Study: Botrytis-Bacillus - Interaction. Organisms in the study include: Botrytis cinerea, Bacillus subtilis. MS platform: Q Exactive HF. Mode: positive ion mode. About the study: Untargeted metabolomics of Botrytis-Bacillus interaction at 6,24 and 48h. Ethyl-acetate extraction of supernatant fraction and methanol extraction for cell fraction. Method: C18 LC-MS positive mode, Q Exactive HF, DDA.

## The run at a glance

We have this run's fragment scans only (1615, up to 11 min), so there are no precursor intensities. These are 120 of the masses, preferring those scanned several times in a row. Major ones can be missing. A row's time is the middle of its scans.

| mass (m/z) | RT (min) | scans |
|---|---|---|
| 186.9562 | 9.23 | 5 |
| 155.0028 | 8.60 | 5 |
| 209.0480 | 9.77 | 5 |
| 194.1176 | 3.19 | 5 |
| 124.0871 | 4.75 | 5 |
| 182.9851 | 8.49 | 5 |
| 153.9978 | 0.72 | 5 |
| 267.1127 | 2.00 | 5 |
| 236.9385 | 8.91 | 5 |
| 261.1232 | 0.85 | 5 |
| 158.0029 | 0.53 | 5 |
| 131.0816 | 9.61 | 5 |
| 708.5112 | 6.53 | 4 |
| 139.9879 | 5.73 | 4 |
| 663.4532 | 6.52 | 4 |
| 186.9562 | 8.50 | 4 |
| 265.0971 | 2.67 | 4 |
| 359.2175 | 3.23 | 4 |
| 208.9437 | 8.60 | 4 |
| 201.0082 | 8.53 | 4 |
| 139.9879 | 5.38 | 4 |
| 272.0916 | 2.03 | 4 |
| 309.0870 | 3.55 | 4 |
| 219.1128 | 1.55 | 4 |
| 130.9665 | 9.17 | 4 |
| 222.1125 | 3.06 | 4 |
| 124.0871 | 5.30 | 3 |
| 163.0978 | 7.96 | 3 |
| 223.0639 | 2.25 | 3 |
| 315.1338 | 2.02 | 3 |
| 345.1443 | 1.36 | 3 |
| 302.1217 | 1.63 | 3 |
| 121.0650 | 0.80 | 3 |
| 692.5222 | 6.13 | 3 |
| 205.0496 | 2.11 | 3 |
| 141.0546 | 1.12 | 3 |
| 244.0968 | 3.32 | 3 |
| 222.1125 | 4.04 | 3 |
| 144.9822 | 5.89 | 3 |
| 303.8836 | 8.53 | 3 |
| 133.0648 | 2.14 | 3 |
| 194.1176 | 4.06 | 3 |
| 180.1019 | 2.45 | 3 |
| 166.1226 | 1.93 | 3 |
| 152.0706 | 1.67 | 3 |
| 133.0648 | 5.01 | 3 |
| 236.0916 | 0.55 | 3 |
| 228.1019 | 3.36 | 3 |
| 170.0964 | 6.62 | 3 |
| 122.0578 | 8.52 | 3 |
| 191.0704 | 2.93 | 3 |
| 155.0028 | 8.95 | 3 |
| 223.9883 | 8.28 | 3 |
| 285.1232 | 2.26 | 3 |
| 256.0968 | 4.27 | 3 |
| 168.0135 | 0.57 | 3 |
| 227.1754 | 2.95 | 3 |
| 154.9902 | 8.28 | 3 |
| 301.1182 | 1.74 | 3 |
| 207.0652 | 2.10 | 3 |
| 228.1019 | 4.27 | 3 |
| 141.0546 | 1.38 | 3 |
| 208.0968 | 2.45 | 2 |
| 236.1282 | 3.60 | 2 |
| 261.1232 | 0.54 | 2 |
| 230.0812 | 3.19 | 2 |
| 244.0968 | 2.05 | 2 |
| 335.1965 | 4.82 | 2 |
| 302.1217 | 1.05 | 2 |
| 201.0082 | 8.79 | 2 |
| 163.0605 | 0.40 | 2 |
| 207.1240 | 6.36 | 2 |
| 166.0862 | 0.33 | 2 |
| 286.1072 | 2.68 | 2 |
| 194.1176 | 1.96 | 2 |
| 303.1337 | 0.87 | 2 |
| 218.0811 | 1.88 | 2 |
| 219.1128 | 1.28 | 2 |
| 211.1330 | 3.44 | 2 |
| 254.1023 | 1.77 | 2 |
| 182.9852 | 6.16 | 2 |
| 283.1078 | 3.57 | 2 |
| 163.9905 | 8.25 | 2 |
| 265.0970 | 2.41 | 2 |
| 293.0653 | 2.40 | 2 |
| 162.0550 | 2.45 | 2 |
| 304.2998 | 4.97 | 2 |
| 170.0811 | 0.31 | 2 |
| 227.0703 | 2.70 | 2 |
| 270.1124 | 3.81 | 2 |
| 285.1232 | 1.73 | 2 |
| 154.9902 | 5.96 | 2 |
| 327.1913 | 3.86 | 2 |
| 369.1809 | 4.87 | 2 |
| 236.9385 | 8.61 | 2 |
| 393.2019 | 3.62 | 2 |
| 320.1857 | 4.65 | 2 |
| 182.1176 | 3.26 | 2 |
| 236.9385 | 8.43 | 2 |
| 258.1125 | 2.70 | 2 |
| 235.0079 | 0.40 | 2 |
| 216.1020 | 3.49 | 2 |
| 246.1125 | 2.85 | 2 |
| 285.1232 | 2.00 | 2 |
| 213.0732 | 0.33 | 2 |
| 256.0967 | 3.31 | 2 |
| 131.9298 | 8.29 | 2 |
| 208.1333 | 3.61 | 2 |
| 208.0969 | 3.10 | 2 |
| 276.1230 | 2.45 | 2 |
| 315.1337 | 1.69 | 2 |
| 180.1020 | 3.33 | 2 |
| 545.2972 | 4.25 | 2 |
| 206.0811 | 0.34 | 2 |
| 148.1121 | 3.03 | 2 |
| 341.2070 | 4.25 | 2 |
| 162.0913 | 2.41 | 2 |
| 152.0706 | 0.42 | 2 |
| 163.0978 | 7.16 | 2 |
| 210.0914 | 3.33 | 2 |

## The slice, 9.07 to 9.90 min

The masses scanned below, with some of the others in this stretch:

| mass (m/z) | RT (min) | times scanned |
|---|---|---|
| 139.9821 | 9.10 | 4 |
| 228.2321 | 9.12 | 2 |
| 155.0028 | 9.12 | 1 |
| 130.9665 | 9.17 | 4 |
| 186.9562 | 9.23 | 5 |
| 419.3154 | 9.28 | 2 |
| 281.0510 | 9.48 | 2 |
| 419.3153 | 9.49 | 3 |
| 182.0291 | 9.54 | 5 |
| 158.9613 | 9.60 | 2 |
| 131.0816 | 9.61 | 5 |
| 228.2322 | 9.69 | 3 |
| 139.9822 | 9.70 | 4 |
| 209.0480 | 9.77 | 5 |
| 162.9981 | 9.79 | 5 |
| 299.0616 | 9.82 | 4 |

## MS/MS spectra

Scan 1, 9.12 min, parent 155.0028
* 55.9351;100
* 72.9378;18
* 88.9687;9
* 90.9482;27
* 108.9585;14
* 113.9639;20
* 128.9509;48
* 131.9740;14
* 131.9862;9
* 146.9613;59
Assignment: Reads as inorganic or metal-containing ion. Estimated probability 0.80.

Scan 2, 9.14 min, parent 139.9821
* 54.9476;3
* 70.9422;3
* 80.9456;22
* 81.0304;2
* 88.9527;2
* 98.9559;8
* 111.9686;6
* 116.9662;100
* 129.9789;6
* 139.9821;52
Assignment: Reads as inorganic or metal-containing ion. Estimated probability 0.80.

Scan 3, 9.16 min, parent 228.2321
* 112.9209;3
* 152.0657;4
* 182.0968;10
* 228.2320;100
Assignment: Best ion formula, uncertain: C14H30NO+. A better scan would help confirm this.

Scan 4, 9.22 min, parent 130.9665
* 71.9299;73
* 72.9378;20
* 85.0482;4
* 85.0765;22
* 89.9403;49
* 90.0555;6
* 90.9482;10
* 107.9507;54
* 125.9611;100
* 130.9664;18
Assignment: Reads as inorganic or metal-containing ion. Estimated probability 0.80.

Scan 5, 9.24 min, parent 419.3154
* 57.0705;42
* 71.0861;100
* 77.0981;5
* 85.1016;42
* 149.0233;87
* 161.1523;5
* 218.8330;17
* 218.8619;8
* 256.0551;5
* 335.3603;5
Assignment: C26H43O4+; most likely C26H42O4 as [M+H]+. No structure assigned. Estimated probability 0.97. Class: Benzene and substituted derivatives.
Fragment ions:
m/z 57.0705 C4H9+
m/z 71.0861 C5H11+
m/z 85.1016 C6H13+
m/z 149.0233 C8H5O3+

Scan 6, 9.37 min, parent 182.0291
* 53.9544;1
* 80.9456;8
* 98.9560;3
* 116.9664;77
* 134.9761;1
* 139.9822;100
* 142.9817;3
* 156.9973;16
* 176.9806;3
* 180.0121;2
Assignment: Reads as inorganic or metal-containing ion. Estimated probability 0.80.

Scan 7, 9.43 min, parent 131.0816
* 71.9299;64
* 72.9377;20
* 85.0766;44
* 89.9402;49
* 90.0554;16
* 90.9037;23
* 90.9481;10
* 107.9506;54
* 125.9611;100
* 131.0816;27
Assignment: C5H11N2O2+; most likely C5H10N2O2 as [M+H]+. No structure assigned. Some main peaks are unassigned, so the spectrum may be mixed.

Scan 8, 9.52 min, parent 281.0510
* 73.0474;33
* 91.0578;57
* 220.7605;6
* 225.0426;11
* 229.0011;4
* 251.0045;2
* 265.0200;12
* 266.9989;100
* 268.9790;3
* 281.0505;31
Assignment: Reads as siloxane background ion. Estimated probability 0.95.

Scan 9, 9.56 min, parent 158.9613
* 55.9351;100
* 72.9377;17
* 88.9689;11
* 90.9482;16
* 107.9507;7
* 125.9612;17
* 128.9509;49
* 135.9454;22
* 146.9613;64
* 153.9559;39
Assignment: Reads as salt cluster ion. Estimated probability 0.80.

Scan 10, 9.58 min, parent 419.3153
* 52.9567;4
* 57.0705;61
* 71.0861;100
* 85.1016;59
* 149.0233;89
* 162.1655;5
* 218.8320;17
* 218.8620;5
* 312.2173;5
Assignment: C26H43O4+; most likely C26H42O4 as [M+H]+. No structure assigned. Estimated probability 0.97.
Fragment ions:
m/z 57.0705 C4H9+
m/z 71.0861 C5H11+
m/z 85.1016 C6H13+
m/z 149.0233 C8H5O3+

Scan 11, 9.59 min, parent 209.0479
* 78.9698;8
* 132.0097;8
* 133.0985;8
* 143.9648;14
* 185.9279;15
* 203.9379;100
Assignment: Reads as inorganic or metal-containing ion. A better scan would help confirm this. Estimated probability 0.78.

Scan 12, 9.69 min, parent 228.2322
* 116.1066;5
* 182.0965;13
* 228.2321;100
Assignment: Composition C14H30NO+; not identified further. A better scan would help confirm this.

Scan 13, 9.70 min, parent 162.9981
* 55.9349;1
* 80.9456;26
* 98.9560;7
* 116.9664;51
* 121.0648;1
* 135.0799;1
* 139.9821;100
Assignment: Reads as inorganic or metal-containing ion. Estimated probability 0.80.

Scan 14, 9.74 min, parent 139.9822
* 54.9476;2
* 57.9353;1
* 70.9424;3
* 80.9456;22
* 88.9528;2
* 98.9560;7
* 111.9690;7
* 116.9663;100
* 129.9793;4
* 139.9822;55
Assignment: Reads as inorganic or metal-containing ion. Estimated probability 0.80.

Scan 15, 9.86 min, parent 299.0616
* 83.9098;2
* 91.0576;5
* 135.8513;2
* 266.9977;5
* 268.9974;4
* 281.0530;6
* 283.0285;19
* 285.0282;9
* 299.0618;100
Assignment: Reads as metal adduct ion. Estimated probability 0.52.

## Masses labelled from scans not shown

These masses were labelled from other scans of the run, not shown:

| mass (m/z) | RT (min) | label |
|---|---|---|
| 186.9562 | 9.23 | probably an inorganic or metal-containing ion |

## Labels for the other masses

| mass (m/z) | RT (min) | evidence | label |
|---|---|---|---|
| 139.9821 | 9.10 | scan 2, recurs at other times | probably an inorganic or metal-containing ion (perhaps background, or a peak's tail) |
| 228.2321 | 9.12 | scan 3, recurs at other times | tentatively C14H30NO+ (perhaps background, or a peak's tail) |
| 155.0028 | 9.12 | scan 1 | probably an inorganic or metal-containing ion |
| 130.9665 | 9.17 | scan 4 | probably an inorganic or metal-containing ion |
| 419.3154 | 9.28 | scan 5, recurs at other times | probably C26H42O4 [M+H]+ (perhaps background, or a peak's tail) |
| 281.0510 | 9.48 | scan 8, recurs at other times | probably a siloxane background ion (perhaps background, or a peak's tail) |
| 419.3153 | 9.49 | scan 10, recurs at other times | probably C26H42O4 [M+H]+ (perhaps background, or a peak's tail) |
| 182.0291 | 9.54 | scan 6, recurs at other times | probably an inorganic or metal-containing ion (perhaps background, or a peak's tail) |
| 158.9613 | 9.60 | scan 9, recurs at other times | probably a salt cluster ion (perhaps background, or a peak's tail) |
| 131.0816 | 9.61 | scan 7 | probably C5H10N2O2 [M+H]+ (the spectrum may be mixed) |
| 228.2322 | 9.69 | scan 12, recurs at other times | probably C14H30NO+ (perhaps background, or a peak's tail) |
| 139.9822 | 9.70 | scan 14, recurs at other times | probably an inorganic or metal-containing ion (perhaps background, or a peak's tail) |
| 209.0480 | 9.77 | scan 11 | probably an inorganic or metal-containing ion |
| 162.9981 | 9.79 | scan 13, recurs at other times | probably an inorganic or metal-containing ion (perhaps background, or a peak's tail) |
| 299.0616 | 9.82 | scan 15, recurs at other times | probably a metal adduct ion (perhaps background, or a peak's tail) |